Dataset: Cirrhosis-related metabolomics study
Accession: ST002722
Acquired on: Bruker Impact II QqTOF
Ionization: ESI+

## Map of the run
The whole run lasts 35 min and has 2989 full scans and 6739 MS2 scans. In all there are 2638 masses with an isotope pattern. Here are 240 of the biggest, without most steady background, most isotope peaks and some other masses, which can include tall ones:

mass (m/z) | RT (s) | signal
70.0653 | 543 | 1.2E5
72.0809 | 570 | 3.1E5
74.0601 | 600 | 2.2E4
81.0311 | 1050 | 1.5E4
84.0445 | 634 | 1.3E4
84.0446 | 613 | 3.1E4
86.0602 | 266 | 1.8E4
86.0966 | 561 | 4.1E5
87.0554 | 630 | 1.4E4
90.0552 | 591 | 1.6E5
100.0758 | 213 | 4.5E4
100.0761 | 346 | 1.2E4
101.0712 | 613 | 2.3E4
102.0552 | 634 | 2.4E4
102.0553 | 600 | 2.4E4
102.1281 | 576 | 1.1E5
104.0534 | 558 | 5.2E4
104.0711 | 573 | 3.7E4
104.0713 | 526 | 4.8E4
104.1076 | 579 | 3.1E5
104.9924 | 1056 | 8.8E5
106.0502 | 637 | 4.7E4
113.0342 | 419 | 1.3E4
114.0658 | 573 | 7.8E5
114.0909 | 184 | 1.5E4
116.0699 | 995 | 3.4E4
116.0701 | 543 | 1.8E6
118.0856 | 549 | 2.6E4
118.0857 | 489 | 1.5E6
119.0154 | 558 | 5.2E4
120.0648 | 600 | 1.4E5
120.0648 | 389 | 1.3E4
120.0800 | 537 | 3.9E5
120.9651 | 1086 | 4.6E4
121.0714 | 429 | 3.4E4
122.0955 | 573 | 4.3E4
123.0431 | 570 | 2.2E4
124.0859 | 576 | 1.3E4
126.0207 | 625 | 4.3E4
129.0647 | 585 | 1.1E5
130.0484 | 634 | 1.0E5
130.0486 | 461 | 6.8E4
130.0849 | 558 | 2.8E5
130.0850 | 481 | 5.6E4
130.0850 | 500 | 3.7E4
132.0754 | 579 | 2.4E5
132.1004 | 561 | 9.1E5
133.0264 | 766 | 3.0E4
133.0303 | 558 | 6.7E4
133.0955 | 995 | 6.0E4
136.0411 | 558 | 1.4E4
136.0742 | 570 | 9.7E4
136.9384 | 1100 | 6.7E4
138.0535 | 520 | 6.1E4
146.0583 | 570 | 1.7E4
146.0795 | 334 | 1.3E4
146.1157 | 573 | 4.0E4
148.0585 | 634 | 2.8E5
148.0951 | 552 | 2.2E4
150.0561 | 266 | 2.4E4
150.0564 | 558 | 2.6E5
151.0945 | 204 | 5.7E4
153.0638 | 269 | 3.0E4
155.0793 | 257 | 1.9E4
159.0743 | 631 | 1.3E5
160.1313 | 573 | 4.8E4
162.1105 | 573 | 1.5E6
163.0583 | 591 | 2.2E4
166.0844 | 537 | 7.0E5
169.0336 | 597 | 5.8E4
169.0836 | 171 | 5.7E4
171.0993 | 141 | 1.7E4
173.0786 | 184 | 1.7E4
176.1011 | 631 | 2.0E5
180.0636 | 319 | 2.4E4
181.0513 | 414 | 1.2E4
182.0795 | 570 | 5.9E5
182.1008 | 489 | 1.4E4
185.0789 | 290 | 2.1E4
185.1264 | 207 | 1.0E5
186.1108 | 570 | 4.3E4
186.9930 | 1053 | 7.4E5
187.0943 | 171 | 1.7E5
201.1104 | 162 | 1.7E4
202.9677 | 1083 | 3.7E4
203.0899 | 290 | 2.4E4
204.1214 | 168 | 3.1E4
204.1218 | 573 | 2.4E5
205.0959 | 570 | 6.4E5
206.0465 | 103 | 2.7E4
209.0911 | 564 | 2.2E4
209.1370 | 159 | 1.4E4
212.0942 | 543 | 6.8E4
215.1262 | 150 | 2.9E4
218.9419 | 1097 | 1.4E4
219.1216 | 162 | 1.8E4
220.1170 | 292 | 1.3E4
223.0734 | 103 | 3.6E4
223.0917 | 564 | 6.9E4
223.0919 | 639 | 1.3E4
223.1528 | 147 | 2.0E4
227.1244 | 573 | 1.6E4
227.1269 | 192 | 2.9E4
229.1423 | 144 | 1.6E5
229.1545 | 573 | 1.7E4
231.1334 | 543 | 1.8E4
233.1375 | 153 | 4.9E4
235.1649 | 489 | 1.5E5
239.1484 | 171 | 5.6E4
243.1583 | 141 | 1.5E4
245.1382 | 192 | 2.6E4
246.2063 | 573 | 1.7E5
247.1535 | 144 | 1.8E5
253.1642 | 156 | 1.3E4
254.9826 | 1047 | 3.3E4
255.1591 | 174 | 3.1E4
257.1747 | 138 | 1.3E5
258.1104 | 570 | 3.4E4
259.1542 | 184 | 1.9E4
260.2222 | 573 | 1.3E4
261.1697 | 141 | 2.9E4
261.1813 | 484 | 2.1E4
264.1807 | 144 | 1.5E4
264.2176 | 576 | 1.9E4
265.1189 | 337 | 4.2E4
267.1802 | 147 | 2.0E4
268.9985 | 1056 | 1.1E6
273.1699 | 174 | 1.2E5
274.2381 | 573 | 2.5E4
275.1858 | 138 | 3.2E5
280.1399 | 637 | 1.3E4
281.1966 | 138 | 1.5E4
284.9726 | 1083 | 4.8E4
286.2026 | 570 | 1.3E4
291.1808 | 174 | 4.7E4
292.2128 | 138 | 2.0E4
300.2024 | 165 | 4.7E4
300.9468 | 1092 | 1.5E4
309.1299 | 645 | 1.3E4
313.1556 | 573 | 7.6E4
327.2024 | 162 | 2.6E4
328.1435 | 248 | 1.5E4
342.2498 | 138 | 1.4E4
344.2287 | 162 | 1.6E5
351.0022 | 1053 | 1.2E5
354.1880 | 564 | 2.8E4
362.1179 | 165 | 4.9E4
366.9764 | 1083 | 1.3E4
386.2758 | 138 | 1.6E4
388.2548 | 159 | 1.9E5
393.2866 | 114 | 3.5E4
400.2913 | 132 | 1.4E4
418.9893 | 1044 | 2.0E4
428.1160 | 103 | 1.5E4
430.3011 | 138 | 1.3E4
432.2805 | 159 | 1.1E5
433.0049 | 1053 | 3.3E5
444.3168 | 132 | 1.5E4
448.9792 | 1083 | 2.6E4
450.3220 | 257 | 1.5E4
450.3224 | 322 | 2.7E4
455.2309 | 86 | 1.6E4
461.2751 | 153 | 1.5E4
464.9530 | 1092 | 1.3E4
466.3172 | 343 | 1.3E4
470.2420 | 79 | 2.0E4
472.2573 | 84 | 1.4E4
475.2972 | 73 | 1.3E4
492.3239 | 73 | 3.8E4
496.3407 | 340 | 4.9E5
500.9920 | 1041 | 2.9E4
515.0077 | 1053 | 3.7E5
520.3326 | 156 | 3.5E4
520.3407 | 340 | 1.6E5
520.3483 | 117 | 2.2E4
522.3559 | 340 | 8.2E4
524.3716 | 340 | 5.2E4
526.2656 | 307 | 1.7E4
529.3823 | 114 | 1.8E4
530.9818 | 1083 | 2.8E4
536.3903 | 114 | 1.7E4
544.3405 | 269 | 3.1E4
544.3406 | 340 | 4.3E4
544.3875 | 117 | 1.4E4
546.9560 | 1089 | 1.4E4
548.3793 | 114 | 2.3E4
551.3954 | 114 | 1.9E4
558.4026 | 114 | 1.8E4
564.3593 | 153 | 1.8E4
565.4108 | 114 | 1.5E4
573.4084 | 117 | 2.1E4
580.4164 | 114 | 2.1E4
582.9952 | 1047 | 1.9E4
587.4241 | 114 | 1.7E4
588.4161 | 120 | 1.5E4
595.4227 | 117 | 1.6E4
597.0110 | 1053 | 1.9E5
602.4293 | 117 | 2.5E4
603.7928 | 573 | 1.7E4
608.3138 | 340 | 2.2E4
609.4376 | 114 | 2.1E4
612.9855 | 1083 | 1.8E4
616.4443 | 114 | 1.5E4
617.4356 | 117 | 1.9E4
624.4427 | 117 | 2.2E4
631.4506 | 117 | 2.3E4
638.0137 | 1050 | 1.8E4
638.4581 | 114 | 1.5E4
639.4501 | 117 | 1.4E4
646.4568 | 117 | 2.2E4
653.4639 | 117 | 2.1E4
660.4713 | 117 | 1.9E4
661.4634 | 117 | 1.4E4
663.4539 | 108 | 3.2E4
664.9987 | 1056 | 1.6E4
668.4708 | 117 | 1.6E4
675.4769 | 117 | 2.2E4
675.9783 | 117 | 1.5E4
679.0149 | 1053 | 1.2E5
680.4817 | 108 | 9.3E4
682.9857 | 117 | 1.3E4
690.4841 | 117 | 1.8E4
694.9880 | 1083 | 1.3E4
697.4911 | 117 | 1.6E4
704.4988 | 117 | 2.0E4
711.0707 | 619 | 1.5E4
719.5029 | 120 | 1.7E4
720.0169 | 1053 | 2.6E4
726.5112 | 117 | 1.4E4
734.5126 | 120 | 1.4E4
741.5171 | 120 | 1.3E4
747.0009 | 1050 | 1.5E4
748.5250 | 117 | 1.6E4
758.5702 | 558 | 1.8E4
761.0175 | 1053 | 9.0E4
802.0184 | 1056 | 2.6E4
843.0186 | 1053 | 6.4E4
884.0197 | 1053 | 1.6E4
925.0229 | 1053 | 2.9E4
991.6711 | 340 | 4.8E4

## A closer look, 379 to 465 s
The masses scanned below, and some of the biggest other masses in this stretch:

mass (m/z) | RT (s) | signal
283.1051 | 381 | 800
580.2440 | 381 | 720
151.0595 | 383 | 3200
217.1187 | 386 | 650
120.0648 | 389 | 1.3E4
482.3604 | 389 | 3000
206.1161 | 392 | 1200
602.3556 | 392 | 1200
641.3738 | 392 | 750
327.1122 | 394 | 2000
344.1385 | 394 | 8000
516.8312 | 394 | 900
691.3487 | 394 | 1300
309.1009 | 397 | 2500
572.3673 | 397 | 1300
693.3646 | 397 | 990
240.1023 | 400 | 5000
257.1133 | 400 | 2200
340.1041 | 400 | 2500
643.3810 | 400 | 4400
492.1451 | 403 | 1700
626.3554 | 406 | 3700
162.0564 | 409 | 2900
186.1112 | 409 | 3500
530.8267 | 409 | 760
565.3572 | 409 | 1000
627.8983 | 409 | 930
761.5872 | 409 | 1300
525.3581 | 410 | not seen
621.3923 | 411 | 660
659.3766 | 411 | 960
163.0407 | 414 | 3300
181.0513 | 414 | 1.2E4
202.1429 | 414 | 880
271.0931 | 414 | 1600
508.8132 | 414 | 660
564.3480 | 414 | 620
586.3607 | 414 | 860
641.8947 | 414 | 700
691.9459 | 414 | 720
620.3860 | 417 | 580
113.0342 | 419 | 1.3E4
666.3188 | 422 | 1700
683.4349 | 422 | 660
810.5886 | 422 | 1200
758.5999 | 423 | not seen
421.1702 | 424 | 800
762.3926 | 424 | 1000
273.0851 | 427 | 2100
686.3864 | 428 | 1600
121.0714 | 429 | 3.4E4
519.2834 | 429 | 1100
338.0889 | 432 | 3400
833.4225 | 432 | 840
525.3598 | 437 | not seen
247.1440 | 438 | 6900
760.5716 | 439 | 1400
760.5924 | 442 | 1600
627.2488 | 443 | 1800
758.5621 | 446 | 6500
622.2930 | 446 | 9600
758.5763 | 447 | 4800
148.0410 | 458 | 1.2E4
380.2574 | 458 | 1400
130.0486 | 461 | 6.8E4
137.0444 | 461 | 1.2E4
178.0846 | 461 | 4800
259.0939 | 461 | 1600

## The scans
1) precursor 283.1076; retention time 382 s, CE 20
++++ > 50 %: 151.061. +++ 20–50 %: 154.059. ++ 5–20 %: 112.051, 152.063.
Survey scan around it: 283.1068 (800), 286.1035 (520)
C11H15N4O5+; most likely C11H14N4O5 as [M+H]+. No structure assigned.
Possible structures for C11H14N4O5 [M+H]+ (probability): 6-O-methylinosine, COc1ncnc2c1ncn2C1OC(CO)C(O)C1O, p=0.10; 1-Methylinosine, Cn1cnc2c(ncn2C2OC(CO)C(O)C2O)c1=O, p=0.09; none of these, p=0.81
Peak assignments: 154.059 C6H8N3O2+; 151.061 C6H7N4O+; 112.051 C4H6N3O+

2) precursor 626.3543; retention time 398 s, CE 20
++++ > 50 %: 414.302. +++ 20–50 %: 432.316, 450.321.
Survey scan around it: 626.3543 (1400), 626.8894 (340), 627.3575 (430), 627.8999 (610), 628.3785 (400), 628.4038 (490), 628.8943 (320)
Ion formula probably C32H52NO11+. Class: Steroids and steroid derivatives. This scan alone may not settle the call.
Possible structures for C32H51NO11 [M+H]+ (probability): Glycochenodeoxycholic acid 3-glucuronide, CC(CCC(=O)NCC(=O)O)C1CCC2C3C(O)CC4CC(OC5OC(C(=O)O)C(O)C(O)C5O)CCC4(C)C3CCC12C, p=0.18; none of these, p=0.82
Peak assignments: 450.321 C26H44NO5+; 414.302 C26H40NO3+

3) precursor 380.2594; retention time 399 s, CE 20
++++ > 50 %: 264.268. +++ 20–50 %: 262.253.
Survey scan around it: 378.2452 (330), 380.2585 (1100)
Ion formula C18H39NO5P+; adduct and structure open. This scan alone may not settle the call.

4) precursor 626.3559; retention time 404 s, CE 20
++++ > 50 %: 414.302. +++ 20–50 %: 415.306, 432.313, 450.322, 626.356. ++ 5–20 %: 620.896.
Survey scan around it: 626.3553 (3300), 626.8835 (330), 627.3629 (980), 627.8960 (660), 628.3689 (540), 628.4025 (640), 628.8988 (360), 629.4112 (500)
Ion formula probably C32H52NO11+. Class: Steroids and steroid derivatives. This scan alone may not settle the call.
Possible structures for C32H51NO11 [M+H]+ (probability): Glycochenodeoxycholic acid 3-glucuronide, CC(CCC(=O)NCC(=O)O)C1CCC2C3C(O)CC4CC(OC5OC(C(=O)O)C(O)C(O)C5O)CCC4(C)C3CCC12C, p=0.18; none of these, p=0.82
Peak assignments: 626.356 C32H52NO11+ precursor; 450.322 C26H44NO5+; 432.313 C26H42NO4+; 414.302 C26H40NO3+

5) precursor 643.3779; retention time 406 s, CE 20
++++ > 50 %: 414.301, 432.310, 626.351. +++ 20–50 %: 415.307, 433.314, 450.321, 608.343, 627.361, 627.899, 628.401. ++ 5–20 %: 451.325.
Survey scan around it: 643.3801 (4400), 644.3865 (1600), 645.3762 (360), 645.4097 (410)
C32H55N2O11+; most likely C32H51NO11 as [M+NH4]+. No structure assigned. Class: Steroids and steroid derivatives.
Possible structures for C32H51NO11 [M+NH4]+ (probability): Glycochenodeoxycholic acid 3-glucuronide, CC(CCC(=O)NCC(=O)O)C1CCC2C3C(O)CC4CC(OC5OC(C(=O)O)C(O)C(O)C5O)CCC4(C)C3CCC12C, p=0.50; CC(CCC(=O)NCC(=O)O)C1CCC2C3CCC4CC(OC5OC(C(=O)O)C(O)C(O)C5O)CCC4(C)C3CC(O)C12C (in silico), p=0.03; none of these, p=0.47
Peak assignments: 626.351 C32H52NO11+ loss of NH3; 608.343 C32H50NO10+ loss of H2O + NH3; 450.321 C26H44NO5+; 432.310 C26H42NO4+; 414.301 C26H40NO3+

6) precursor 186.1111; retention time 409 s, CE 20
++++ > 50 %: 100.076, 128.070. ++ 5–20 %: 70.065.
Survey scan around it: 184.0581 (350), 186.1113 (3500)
C9H16NO3+; most likely C9H15NO3 as [M+H]+. No structure assigned. Class: Carboxylic acids and derivatives.
Possible structures for C9H15NO3 [M+H]+ (probability): CC(=O)CCN1CCCC1C(=O)O (in silico), p=0.18; none of these, p=0.82
Peak assignments: 128.070 C6H10NO2+ loss of C3H6O; 100.076 C5H10NO+ loss of C4H6O2; 70.065 C4H8N+

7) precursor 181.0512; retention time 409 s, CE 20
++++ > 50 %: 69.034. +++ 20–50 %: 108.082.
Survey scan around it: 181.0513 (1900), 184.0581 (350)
Ion formula C6H13O4S+; adduct and structure open. This scan alone may not settle the call.
Peak assignments: 69.034 C4H5O+

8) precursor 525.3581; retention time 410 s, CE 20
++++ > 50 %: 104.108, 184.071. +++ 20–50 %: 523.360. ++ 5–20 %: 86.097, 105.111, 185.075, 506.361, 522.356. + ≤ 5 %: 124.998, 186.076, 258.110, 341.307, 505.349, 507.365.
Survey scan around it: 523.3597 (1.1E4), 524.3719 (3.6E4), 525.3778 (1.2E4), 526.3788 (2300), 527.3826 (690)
Ion formula probably C25H54N2O7P+. Class: Glycerophospholipids.
Peak assignments: 184.071 C5H15NO4P+; 104.108 C5H14NO+; 86.097 C5H12N+

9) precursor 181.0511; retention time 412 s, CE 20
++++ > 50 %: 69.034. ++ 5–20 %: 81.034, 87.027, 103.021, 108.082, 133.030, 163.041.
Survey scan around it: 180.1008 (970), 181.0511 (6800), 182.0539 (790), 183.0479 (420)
Ion formula probably C6H13O4S+. This scan alone may not settle the call.
Peak assignments: 163.041 C6H11O3S+ loss of H2O; 133.030 C5H9O2S+ loss of CH4O2; 103.021 C4H7OS+ loss of C2H6O3; 87.027 C4H7S+ loss of C2H6O4; 81.034 C5H5O+; 69.034 C4H5O+

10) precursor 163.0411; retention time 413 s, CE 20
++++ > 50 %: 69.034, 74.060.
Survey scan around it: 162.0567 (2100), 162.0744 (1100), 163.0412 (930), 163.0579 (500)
Elutes with scan 9, whose fragments include this mass, so it may be a piece broken off in the ion source. Without that clue: Ion formula C6H11O3S+; adduct and structure open. This ion alone may not settle the call. Some main peaks are unassigned, so the spectrum may be mixed.

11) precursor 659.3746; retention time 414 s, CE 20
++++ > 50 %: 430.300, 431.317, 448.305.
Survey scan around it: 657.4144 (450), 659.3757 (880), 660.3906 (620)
Ion formula probably C32H55N2O12+.
Possible structures for C32H51NO12 [M+NH4]+ (probability): CC(CCC(=O)NCC(=O)O)C1CCC2C3C(O)CC4CC(OC5OC(C(=O)O)C(O)C(O)C5O)CCC4(C)C3CC(O)C12C, p=0.36; none of these, p=0.64
Peak assignments: 448.305 C26H42NO5+; 431.317 C27H43O4+

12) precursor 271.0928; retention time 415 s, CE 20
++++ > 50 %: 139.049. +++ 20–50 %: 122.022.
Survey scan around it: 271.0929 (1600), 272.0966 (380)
C11H15N2O6+; most likely C11H14N2O6 as [M+H]+. No structure assigned.
Peak assignments: 139.049 C6H7N2O2+; 122.022 C6H4NO2+

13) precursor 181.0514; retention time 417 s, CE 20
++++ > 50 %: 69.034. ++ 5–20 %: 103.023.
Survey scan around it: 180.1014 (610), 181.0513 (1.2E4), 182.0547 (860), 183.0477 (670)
Ion formula C6H13O4S+; adduct and structure open. This scan alone may not settle the call.
Peak assignments: 103.023 C4H7OS+ loss of C2H6O3; 69.034 C4H5O+

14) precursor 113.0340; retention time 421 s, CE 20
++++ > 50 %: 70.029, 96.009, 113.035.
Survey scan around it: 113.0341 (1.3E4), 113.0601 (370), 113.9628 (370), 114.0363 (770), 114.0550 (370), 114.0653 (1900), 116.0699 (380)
Likely Uracil, O=c1cc[nH]c(=O)[nH]1 (C4H4N2O2, [M+H]+). Class: Diazines.
Possible structures for C4H4N2O2 [M+H]+ (probability): Uracil, O=c1cc[nH]c(=O)[nH]1, p=0.80; none of these, p=0.20
Peak assignments: 113.035 C4H5N2O2+ precursor; 96.009 C4H2NO2+ loss of NH3; 70.029 C3H4NO+ loss of HNCO

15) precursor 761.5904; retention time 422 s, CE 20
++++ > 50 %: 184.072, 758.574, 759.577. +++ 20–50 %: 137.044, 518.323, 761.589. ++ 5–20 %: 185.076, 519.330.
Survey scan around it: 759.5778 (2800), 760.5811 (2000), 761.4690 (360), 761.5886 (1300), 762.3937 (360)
A weak lead: PC 34:1, C42H82NO8P, [M+H]+. What was isolated is the M+1 isotope of that ion.

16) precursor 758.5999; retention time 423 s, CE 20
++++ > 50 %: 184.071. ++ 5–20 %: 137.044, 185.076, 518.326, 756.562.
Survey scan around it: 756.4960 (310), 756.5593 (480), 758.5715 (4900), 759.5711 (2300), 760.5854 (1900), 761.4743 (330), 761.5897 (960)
Ion formula probably C43H85NO7P+.
Peak assignments: 518.326 C26H49NO7P+; 184.071 C5H15NO4P+

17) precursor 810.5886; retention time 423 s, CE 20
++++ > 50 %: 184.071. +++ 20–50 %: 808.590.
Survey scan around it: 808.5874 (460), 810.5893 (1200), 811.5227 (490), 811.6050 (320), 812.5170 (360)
Probably PC 38:4, C46H84NO8P, as [M+H]+.
Peak assignments: 184.071 C5H15NO4P+

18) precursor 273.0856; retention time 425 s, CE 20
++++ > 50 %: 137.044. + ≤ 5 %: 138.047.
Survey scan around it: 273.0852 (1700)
Ion formula probably C10H9N8O2+.

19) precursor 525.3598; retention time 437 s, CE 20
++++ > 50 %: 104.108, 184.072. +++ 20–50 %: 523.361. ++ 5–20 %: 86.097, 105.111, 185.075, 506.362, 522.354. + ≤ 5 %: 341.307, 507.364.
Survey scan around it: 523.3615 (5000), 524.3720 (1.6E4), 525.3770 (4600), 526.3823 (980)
Ion formula probably C25H54N2O7P+. Class: Glycerophospholipids.
Peak assignments: 184.072 C5H15NO4P+; 104.108 C5H14NO+; 86.097 C5H12N+

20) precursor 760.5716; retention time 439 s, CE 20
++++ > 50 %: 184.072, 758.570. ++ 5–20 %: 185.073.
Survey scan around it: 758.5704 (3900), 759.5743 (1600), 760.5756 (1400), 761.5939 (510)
A weak lead: PC 34:2, C42H80NO8P, [M+H]+. What was isolated is the M+2 isotope of that ion.

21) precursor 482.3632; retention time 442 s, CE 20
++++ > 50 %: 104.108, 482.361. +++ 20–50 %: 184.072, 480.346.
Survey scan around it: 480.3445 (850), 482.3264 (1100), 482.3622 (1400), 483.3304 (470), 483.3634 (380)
C24H53NO6P+; most likely C24H52NO6P as [M+H]+. No structure assigned. Class: Glycerophospholipids.
Peak assignments: 482.361 C24H53NO6P+ precursor; 184.072 C5H15NO4P+; 104.108 C5H14NO+

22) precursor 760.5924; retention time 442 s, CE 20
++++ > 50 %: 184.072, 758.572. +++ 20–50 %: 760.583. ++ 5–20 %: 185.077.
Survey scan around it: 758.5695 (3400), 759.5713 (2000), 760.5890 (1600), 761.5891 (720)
Ion formula C42H83NO8P+; adduct and structure open.

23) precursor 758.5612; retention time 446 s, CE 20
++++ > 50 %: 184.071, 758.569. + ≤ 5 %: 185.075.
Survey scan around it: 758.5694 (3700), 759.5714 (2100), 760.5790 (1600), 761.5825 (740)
C42H81NO8P+; most likely C42H80NO8P as [M+H]+. No structure assigned. Class: Glycerophospholipids. This scan alone may not settle the call.
Peak assignments: 758.569 C42H81NO8P+ precursor; 184.071 C5H15NO4P+

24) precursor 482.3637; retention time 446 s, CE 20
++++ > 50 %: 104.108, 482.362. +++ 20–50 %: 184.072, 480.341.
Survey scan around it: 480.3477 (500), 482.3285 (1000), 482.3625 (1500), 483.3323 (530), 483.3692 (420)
C24H53NO6P+; most likely C24H52NO6P as [M+H]+. No structure assigned. Class: Glycerophospholipids.
Peak assignments: 482.362 C24H53NO6P+ precursor; 184.072 C5H15NO4P+; 104.108 C5H14NO+

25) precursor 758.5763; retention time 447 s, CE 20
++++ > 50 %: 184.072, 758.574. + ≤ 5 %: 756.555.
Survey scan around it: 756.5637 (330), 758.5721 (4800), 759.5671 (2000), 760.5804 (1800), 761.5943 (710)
C42H81NO8P+; most likely C42H80NO8P as [M+H]+. No structure assigned. Class: Glycerophospholipids.
Peak assignments: 758.574 C42H81NO8P+ precursor; 184.072 C5H15NO4P+

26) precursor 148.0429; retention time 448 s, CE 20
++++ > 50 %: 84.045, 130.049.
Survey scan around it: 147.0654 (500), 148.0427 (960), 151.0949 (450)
C5H10NO2S+; most likely C5H9NO2S as [M+H]+. No structure assigned.
Peak assignments: 84.045 C4H6NO+ loss of CH4OS

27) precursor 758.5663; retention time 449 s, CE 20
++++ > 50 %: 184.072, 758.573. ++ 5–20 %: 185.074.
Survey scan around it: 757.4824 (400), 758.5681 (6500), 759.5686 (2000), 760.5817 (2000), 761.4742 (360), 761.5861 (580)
C42H81NO8P+; most likely C42H80NO8P as [M+H]+. No structure assigned. Class: Glycerophospholipids. This scan alone may not settle the call.
Peak assignments: 758.573 C42H81NO8P+ precursor; 184.072 C5H15NO4P+

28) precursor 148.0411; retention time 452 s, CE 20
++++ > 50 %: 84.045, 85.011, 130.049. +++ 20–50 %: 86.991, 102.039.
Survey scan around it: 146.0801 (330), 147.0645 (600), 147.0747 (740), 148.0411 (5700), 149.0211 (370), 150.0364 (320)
C5H10NO2S+; most likely C5H9NO2S as [M+H]+. No structure assigned. This scan alone may not settle the call.
Peak assignments: 102.039 C4H8NS+ loss of CH2O2; 86.991 C3H3OS+ loss of C2H7NO; 85.011 C4H5S+ loss of CH5NO2; 84.045 C4H6NO+ loss of CH4OS

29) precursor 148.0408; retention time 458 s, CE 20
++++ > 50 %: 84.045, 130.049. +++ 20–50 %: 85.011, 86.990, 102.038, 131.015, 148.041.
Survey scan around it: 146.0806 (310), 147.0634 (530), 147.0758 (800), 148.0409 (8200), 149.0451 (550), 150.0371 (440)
C5H10NO2S+; most likely C5H9NO2S as [M+H]+. No structure assigned. Class: Carboxylic acids and derivatives.
Peak assignments: 148.041 C5H10NO2S+ precursor; 131.015 C5H7O2S+ loss of NH3; 102.038 C4H8NS+ loss of CH2O2; 86.990 C3H3OS+ loss of C2H7NO; 85.011 C4H5S+ loss of CH5NO2; 84.045 C4H6NO+ loss of CH4OS

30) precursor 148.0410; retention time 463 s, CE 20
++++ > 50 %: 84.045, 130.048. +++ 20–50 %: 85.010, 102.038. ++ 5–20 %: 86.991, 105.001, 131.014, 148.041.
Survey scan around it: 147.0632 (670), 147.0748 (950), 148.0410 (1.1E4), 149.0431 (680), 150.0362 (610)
C5H10NO2S+; most likely C5H9NO2S as [M+H]+. No structure assigned. Class: Carboxylic acids and derivatives.
Peak assignments: 148.041 C5H10NO2S+ precursor; 105.001 C3H5O2S+ loss of C2H5N; 102.038 C4H8NS+ loss of CH2O2; 86.991 C3H3OS+ loss of C2H7NO; 85.010 C4H5S+ loss of CH5NO2; 84.045 C4H6NO+ loss of CH4OS

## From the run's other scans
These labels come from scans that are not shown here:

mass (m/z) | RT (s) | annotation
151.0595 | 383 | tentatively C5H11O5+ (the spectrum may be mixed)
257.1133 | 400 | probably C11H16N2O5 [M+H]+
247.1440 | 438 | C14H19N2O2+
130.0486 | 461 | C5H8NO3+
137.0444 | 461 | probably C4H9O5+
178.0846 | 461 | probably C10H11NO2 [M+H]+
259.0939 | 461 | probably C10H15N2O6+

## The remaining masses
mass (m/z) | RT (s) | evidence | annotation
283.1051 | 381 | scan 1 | probably C11H14N4O5 [M+H]+
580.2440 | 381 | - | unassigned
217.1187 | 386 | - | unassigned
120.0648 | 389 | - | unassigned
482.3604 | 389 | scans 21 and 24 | probably C24H52NO6P [M+H]+
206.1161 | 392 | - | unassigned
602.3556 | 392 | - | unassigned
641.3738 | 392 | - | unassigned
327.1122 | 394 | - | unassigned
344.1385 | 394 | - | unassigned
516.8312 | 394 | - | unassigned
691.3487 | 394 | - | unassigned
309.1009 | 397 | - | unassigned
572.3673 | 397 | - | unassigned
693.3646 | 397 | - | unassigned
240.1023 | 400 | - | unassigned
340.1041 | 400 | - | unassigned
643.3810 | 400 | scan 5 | probably C32H51NO11 [M+NH4]+
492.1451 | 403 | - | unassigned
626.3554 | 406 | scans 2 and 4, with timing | probably [M+H]+ of the molecule that gives 643.3810 (C32H51NO11)
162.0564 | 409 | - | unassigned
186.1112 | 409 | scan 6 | probably C9H15NO3 [M+H]+
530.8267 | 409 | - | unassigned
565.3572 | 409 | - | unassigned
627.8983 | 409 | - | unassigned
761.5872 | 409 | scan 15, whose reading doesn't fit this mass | unassigned
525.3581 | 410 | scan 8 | tentatively C25H54N2O7P+ (not in the survey scan, so doubtful)
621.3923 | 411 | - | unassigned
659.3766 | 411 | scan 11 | tentatively C32H55N2O12+
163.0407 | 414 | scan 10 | probably C6H11O3S+ (the spectrum may be mixed)
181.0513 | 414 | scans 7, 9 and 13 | probably C6H13O4S+
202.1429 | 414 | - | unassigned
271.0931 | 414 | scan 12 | probably C11H14N2O6 [M+H]+
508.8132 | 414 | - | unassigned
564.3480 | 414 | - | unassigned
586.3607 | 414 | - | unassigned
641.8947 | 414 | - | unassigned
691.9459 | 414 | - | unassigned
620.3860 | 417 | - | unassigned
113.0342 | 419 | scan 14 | likely Uracil, C4H4N2O2 [M+H]+
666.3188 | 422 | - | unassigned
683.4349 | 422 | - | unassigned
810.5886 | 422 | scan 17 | likely PC 38:4, C46H84NO8P [M+H]+
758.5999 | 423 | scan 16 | tentatively C43H85NO7P+ (not in the survey scan, so doubtful)
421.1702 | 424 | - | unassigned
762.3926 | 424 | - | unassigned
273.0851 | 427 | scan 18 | tentatively C10H9N8O2+
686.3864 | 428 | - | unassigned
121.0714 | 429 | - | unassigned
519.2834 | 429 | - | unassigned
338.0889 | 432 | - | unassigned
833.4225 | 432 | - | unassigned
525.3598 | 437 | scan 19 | tentatively C25H54N2O7P+ (not in the survey scan, so doubtful)
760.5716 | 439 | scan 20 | perhaps an isotope peak of C42H81NO8P+
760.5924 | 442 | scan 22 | probably C42H83NO8P+
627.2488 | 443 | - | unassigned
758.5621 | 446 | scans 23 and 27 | probably C42H80NO8P [M+H]+
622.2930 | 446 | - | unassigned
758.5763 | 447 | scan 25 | probably C42H80NO8P [M+H]+
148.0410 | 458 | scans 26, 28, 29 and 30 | probably C5H9NO2S [M+H]+
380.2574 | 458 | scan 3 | probably C18H39NO5P+

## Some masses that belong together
- At 400 s, 2 masses probably come from one molecule, C32H51NO11: 643.3810 [M+NH4]+ and 626.3554 [M+H]+.